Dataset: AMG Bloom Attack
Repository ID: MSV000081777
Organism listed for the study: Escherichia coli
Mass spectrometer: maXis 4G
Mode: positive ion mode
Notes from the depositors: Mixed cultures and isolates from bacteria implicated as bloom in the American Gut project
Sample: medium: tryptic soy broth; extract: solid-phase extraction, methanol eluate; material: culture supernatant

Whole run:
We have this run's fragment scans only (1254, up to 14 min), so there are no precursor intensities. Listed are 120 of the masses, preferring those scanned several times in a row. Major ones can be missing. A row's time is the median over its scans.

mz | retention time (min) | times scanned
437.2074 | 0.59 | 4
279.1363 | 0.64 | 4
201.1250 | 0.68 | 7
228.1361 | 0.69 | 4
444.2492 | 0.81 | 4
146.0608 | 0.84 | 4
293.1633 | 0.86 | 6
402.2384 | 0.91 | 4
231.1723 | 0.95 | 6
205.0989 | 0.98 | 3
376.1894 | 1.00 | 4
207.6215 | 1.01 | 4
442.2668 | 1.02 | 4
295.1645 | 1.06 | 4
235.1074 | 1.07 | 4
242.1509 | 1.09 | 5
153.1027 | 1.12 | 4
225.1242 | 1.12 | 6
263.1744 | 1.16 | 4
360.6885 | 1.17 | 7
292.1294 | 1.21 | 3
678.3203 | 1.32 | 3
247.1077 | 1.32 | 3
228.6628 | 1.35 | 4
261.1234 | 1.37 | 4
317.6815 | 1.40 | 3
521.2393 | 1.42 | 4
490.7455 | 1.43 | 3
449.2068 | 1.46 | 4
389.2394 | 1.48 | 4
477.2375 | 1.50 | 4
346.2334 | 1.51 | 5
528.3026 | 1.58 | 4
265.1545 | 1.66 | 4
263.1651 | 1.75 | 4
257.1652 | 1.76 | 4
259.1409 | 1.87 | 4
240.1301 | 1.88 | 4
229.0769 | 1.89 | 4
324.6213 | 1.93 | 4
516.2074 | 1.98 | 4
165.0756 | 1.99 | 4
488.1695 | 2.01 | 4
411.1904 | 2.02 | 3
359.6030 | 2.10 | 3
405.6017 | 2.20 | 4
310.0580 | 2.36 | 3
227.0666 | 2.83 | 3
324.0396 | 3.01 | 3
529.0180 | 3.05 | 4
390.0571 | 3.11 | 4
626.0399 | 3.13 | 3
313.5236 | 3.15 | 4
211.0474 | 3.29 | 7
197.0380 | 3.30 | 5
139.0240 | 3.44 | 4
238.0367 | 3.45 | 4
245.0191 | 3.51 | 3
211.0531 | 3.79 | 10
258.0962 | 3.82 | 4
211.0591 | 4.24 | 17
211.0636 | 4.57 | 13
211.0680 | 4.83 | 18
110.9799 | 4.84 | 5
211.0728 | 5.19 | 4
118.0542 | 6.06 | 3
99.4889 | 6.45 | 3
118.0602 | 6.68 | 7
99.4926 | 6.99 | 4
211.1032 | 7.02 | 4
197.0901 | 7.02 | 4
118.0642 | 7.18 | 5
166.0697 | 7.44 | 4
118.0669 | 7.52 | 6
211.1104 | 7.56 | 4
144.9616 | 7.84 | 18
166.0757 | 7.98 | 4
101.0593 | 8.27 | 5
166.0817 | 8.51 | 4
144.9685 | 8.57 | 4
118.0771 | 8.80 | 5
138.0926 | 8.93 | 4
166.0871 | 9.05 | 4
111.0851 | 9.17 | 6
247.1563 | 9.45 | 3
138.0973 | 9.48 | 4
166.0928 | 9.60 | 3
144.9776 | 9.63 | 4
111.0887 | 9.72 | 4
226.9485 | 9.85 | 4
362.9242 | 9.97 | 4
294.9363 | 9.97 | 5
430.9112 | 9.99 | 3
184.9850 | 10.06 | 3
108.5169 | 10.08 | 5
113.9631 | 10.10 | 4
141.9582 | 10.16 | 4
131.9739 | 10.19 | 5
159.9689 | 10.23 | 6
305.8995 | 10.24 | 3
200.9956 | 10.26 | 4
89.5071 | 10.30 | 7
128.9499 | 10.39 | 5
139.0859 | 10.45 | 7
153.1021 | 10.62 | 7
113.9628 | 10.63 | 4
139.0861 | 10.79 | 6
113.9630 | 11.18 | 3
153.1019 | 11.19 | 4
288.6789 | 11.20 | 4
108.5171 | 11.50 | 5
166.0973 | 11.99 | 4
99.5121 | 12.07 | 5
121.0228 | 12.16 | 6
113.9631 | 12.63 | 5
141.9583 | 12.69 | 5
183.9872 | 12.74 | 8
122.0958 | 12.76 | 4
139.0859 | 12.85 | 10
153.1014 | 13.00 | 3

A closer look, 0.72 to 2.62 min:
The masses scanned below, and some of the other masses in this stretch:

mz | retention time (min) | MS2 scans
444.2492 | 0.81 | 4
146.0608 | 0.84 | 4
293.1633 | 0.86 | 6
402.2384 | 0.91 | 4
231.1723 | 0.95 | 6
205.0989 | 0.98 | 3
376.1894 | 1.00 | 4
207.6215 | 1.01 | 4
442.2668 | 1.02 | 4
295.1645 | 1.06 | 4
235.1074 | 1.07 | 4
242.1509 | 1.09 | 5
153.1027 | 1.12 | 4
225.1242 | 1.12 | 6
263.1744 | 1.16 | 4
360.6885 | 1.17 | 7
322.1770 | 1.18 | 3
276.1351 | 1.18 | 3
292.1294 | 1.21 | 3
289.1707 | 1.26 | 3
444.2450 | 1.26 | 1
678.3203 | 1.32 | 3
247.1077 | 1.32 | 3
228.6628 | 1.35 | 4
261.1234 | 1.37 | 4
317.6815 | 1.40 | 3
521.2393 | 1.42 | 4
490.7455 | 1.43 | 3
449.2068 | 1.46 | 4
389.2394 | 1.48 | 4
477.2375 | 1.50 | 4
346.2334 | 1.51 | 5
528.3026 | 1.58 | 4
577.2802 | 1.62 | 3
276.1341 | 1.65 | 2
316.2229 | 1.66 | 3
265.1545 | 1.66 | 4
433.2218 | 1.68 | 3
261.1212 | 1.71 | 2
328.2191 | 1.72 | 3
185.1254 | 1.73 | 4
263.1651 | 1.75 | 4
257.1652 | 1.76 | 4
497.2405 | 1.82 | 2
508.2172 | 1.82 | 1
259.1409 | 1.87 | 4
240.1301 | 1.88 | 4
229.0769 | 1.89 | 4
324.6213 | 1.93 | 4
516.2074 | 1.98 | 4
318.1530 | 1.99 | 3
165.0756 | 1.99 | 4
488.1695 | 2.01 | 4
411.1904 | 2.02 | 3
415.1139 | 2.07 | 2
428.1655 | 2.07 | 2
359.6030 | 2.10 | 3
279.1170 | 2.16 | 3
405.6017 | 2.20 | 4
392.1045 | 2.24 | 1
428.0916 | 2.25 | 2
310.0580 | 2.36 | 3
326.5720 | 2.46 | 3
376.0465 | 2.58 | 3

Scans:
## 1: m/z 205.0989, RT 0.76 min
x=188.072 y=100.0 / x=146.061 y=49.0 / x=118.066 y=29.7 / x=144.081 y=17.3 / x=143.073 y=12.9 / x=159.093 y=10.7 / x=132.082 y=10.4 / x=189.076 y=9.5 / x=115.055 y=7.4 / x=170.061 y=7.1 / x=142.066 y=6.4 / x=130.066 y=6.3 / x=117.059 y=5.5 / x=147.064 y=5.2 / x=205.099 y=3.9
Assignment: C11H12N2O2, seen as [M+H]+. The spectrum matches Tryptophan, C(N)(Cc1c[nH]c2ccccc12)C(=O)O (MSI level 2).

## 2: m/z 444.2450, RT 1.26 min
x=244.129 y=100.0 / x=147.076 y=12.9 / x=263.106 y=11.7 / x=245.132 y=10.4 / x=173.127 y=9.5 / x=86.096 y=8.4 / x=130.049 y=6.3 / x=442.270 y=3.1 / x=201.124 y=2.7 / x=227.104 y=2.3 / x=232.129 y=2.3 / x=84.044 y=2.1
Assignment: Likely formula C19H33N5O7 ([M+H]+, ion C19H34N5O7+). (p = 0.97).
Chance of each structure for C19H33N5O7 [M+H]+:
  CCC(C)C(NC(=O)C(N)CO)C(=O)N1CCCC1C(=O)NC(CCC(N)=O)C(=O)O (in silico) 13%
  CC(C)CC(NC(=O)C(N)CO)C(=O)N1CCCC1C(=O)NC(CCC(N)=O)C(=O)O (in silico) 6%
  not listed 81%

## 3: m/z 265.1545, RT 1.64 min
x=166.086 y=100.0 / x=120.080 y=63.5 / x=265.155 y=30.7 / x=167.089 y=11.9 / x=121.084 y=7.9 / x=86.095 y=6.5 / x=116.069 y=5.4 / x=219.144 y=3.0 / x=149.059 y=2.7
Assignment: [M+H]+ of C14H20N2O3; a weak lead is 2-(5-aminopentanoylamino)-3-phenylpropanoic acid, NCCCCC(=O)NC(Cc1ccccc1)C(=O)O or something close to it. (p = 0.51). Likely class: Carboxylic acids and derivatives.
Chance of each structure for C14H20N2O3 [M+H]+:
  2-(5-aminopentanoylamino)-3-phenylpropanoic acid, NCCCCC(=O)NC(Cc1ccccc1)C(=O)O 24%
  2-(4-aminopentanoylamino)-3-phenylpropanoic acid, CC(N)CCC(=O)NC(Cc1ccccc1)C(=O)O 11%
  2-[(4-amino-2-methylbutanoyl)amino]-3-phenylpropanoic acid, CC(CCN)C(=O)NC(Cc1ccccc1)C(=O)O 4%
  not listed 61%

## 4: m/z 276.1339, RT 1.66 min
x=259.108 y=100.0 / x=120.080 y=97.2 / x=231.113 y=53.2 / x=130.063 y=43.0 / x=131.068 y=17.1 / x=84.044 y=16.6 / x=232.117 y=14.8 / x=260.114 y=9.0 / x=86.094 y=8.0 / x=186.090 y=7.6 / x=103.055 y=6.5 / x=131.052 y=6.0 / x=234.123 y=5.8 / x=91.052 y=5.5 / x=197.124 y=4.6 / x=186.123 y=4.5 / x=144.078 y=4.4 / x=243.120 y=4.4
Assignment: Composition C14H18N3O3+; not identified further. (p = 1.00)

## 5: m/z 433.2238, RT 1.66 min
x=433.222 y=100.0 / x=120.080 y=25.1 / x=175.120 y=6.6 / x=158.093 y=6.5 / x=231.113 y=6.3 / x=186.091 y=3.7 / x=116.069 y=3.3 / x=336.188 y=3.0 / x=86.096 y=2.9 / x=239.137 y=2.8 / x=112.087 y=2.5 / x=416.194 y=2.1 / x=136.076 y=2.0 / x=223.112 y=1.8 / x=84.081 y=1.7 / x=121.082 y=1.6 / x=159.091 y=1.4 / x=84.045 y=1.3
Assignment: Tentative composition C20H29N6O5+. A better scan would help confirm this. (p = 0.66).
Chance of each structure for C20H28N6O5 [M+H]+:
  PyroGlu-Phe-Arg, NC(N)=NCCCC(NC(=O)C(Cc1ccccc1)NC(=O)C1CCC(=O)N1)C(=O)O 24%
  not listed 76%

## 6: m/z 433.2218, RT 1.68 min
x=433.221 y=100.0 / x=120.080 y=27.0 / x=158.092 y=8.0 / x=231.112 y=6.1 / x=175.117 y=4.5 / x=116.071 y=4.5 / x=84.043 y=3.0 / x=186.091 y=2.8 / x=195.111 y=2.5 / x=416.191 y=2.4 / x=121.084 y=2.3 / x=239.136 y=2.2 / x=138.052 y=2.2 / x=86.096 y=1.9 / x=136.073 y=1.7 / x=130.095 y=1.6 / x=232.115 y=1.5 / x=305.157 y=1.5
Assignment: Tentative composition C20H29N6O5+. A better scan would help confirm this. (p = 0.68).
Chance of each structure for C20H28N6O5 [M+H]+:
  PyroGlu-Phe-Arg, NC(N)=NCCCC(NC(=O)C(Cc1ccccc1)NC(=O)C1CCC(=O)N1)C(=O)O 24%
  not listed 76%

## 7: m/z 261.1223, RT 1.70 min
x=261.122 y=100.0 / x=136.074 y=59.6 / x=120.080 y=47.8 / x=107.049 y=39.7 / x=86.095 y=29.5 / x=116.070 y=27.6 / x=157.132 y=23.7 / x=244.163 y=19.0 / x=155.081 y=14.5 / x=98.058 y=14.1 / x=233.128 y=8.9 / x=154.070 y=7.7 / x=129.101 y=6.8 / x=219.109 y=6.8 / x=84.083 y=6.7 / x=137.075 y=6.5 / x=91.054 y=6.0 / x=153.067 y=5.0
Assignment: Neutral losses: CO to 233.128. Likely cyclo(tyrosyl-prolyl), O=C1NC(Cc2ccc(O)cc2)C(=O)N2CCCC12 or a close isomer (C14H16N2O3, [M+H]+). (p = 0.85) Likely class: Carboxylic acids and derivatives.

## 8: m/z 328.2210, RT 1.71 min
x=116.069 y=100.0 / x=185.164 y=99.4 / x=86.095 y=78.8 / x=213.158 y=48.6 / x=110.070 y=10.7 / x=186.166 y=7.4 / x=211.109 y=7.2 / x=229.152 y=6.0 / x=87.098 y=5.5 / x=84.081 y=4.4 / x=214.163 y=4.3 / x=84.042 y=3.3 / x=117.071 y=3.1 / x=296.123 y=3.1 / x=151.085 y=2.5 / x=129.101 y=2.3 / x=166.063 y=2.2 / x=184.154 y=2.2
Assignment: Likely formula C16H29N3O4 ([M+H]+, ion C16H30N3O4+). (p = 0.98).
Chance of each structure for C16H29N3O4 [M+H]+:
  Val-Leu-Pro, CC(C)CC(NC(=O)C(N)C(C)C)C(=O)N1CCCC1C(=O)O 29%
  Val-Ile-Pro, CCC(C)C(NC(=O)C(N)C(C)C)C(=O)N1CCCC1C(=O)O 14%
  Ile-Val-Pro, CCC(C)C(N)C(=O)NC(C(=O)N1CCCC1C(=O)O)C(C)C 6%
  Leu-Val-Pro, CC(C)CC(N)C(=O)NC(C(=O)N1CCCC1C(=O)O)C(C)C 5%
  not listed 46%

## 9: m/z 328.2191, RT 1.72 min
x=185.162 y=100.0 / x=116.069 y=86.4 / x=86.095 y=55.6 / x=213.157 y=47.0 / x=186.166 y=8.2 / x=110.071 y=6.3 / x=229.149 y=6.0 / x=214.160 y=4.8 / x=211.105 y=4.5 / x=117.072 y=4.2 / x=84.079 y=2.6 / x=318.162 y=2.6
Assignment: Small ions: 116.069 C5H10NO2+, 86.095 C5H12N+. No formula scored well. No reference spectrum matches.

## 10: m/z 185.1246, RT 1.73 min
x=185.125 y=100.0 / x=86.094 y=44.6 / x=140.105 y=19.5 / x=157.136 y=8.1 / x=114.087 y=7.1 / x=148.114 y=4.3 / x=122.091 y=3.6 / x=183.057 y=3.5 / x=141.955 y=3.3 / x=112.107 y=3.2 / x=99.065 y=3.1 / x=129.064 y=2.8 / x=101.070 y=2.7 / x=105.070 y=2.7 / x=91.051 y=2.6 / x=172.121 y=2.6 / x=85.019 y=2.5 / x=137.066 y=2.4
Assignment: No formula scored well. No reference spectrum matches.

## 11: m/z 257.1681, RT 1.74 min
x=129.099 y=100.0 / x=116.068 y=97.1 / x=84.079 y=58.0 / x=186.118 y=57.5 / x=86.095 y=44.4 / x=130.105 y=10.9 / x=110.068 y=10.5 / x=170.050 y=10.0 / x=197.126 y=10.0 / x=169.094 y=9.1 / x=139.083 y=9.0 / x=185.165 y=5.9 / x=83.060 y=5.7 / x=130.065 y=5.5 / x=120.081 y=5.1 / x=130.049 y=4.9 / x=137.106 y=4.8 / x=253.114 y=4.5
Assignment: Small ions: 86.095 C5H12N+, 84.079 C5H10N+. No formula scored well. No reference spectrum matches.

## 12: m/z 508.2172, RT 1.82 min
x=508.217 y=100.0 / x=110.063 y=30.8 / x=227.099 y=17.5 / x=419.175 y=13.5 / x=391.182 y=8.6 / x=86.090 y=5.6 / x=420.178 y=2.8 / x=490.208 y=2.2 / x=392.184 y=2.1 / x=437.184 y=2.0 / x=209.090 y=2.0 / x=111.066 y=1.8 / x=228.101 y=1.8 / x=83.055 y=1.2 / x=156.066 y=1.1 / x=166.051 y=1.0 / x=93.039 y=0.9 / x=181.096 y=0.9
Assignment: No formula scored well. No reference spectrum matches.

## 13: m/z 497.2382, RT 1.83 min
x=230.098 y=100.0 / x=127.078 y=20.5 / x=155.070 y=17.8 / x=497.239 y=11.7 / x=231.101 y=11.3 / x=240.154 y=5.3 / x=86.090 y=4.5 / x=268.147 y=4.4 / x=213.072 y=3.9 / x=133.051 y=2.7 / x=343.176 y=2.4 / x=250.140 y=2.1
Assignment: Tentative composition C24H34N4NaO6+. Another ion of the same compound would help confirm this. (p = 0.68)

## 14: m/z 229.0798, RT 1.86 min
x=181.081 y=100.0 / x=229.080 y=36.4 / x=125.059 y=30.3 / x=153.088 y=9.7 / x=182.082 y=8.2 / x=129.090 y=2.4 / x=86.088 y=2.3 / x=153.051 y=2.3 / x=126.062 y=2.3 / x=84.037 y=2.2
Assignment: Ranked ion formulas (unconfirmed): C9H13N2O5+, score 0.30. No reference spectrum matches.

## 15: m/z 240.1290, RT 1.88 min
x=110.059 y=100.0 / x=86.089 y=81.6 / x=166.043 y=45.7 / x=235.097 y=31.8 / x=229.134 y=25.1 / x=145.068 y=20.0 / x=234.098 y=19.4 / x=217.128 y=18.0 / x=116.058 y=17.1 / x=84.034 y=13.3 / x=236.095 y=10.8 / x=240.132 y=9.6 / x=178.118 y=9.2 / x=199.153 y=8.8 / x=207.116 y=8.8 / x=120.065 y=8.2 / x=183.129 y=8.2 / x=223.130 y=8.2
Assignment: Small ions: 120.065 C4H10NO3+. No formula scored well. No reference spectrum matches.

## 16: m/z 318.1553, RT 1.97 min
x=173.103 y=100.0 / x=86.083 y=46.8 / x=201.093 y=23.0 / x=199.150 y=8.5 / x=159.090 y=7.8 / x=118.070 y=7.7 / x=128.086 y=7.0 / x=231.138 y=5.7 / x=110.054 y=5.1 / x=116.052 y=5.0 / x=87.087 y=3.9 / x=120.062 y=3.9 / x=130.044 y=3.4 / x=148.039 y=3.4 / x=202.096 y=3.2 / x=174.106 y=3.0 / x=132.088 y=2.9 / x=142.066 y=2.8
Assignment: No formula scored well. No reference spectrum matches.

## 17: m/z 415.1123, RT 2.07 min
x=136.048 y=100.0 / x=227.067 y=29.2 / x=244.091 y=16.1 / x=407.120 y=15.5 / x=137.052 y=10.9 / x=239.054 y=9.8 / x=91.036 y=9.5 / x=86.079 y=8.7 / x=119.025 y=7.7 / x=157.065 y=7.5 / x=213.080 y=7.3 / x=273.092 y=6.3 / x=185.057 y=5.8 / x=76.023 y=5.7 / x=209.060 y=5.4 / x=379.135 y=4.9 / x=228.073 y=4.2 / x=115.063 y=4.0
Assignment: No formula scored well. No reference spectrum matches.

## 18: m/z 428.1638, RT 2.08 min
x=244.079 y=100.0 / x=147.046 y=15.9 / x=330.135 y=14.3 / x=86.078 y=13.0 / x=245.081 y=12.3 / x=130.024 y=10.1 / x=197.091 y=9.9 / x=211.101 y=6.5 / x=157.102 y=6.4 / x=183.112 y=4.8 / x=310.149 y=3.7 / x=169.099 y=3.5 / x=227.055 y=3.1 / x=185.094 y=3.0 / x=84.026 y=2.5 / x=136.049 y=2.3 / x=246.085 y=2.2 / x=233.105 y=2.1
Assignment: Small ions: 157.102 C12H13+. Ranked ion formulas (unconfirmed): C22H26N3O4S+, score 0.46. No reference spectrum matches.

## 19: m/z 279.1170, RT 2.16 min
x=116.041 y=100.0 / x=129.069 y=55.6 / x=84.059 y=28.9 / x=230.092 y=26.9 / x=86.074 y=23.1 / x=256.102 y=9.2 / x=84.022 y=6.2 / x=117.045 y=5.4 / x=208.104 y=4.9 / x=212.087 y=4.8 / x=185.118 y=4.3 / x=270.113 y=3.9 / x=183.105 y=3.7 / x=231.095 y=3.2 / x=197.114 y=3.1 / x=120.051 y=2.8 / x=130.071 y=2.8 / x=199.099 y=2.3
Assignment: Ranked ion formulas (unconfirmed): C14H19N2O2S+, score 0.12. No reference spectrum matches.

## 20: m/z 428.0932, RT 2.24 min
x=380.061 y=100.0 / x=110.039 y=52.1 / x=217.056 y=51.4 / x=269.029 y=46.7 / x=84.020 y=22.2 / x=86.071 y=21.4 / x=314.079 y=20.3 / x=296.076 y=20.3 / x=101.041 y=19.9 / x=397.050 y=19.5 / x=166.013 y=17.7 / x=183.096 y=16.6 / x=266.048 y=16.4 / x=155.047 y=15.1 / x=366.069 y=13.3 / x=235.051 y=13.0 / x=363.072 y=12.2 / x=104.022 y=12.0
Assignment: Neutral losses: CH5N to 397.050. Ranked ion formulas (unconfirmed): C17H22N3O6S2+, score 0.09. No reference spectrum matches.

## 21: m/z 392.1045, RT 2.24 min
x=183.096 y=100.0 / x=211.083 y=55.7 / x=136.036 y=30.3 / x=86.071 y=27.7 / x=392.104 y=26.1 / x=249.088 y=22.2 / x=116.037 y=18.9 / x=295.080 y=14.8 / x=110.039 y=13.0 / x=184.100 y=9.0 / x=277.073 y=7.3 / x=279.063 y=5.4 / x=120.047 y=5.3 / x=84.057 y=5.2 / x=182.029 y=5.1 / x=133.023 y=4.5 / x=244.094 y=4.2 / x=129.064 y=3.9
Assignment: Ranked ion formulas (unconfirmed): C19H17F3N3OS+, score 0.09. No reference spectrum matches.

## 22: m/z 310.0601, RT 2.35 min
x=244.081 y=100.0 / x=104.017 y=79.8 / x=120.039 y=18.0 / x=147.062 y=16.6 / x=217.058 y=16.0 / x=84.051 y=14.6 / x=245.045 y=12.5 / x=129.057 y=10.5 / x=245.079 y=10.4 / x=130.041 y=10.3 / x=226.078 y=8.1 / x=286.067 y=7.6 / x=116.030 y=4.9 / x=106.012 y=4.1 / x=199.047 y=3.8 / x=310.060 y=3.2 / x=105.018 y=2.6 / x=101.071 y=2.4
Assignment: No formula scored well. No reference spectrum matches.

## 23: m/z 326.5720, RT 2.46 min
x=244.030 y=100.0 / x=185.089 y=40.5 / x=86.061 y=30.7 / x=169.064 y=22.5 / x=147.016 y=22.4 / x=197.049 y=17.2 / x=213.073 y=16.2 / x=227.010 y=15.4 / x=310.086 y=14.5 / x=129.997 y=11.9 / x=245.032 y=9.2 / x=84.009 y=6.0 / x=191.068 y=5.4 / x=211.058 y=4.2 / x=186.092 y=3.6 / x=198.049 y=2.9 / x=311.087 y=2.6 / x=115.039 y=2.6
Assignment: Small ions: 86.061 C4H8NO+, 84.009 C3H2NO2+. No formula scored well. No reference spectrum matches.

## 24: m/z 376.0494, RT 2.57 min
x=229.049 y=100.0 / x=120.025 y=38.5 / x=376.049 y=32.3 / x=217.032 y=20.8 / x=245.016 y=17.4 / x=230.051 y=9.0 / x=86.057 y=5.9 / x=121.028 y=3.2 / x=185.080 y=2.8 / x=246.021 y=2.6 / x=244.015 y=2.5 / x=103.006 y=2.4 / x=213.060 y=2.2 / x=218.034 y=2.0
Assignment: No formula scored well. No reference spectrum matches.

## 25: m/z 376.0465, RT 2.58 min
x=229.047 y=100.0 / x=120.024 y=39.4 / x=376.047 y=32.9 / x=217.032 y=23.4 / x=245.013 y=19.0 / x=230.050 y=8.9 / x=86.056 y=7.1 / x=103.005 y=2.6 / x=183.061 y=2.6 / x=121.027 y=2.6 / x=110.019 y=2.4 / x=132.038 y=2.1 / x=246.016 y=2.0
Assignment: No formula scored well. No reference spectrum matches.

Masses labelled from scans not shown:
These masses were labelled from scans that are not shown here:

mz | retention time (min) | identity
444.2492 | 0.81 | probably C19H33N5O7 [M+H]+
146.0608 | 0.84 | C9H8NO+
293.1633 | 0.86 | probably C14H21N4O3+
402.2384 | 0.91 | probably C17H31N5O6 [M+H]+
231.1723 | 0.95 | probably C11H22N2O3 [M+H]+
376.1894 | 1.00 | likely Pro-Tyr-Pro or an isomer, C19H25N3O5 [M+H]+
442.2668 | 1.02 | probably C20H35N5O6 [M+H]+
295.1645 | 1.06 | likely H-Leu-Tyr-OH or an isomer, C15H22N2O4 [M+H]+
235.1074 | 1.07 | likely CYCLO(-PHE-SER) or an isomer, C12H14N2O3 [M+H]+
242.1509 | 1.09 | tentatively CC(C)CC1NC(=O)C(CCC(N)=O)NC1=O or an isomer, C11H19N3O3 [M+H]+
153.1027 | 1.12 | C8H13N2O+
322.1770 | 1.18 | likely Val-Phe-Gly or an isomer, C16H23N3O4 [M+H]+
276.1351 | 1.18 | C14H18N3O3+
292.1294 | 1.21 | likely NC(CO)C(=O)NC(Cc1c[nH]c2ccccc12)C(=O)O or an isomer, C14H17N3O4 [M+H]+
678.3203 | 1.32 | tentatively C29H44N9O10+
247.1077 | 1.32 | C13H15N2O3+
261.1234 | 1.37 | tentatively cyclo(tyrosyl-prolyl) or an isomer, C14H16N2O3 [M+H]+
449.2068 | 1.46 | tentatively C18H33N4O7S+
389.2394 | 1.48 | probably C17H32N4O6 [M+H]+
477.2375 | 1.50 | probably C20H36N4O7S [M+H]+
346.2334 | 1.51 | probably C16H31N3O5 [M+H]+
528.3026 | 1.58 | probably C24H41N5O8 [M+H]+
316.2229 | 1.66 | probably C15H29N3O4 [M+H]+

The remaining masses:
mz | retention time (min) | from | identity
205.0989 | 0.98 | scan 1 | putatively Tryptophan, C11H12N2O2 [M+H]+
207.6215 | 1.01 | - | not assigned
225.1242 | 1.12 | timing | probably [M+H-NH3]+ of the molecule that gives 242.1509 (tentatively CC(C)CC1NC(=O)C(CCC(N)=O)NC1=O or an isomer)
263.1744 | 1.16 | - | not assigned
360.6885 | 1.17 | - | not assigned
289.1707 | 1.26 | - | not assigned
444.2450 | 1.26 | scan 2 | probably C19H33N5O7 [M+H]+
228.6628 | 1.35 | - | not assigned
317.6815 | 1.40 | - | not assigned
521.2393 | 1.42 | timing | probably [2M+H]+ of the molecule that gives 261.1234 (tentatively cyclo(tyrosyl-prolyl) or an isomer)
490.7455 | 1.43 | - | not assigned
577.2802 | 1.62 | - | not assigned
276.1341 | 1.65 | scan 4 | C14H18N3O3+
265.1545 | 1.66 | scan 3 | tentatively 2-(5-aminopentanoylamino)-3-phenylpropanoic acid or an isomer, C14H20N2O3 [M+H]+
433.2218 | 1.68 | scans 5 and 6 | tentatively C20H29N6O5+
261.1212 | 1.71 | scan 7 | likely cyclo(tyrosyl-prolyl) or an isomer, C14H16N2O3 [M+H]+
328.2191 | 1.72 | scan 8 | probably C16H29N3O4 [M+H]+
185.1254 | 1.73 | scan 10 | not assigned
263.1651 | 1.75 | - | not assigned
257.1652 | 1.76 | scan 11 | not assigned
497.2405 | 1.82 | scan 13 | tentatively C24H34N4NaO6+
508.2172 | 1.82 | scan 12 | not assigned
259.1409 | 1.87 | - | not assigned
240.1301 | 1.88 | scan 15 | not assigned
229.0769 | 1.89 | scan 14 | not assigned
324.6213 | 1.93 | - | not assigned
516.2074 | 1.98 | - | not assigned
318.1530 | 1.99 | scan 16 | not assigned
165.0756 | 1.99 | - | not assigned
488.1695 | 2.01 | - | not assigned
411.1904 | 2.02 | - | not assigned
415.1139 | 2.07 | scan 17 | not assigned
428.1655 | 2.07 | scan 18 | not assigned
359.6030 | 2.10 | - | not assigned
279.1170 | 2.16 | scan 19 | not assigned
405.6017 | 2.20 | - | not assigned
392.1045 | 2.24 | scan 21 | not assigned
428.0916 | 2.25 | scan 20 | not assigned
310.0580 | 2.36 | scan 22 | not assigned
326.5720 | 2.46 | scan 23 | not assigned
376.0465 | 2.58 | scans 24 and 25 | not assigned

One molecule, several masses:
- At 1.09 min, 2 masses probably come from one molecule, tentatively CC(C)CC1NC(=O)C(CCC(N)=O)NC1=O or an isomer (C11H19N3O3): 242.1509 [M+H]+ and 225.1242 [M+H-NH3]+.
- At 1.37 min, 2 masses probably come from one molecule, tentatively cyclo(tyrosyl-prolyl) or an isomer (C14H16N2O3): 261.1234 [M+H]+ and 521.2393 [2M+H]+.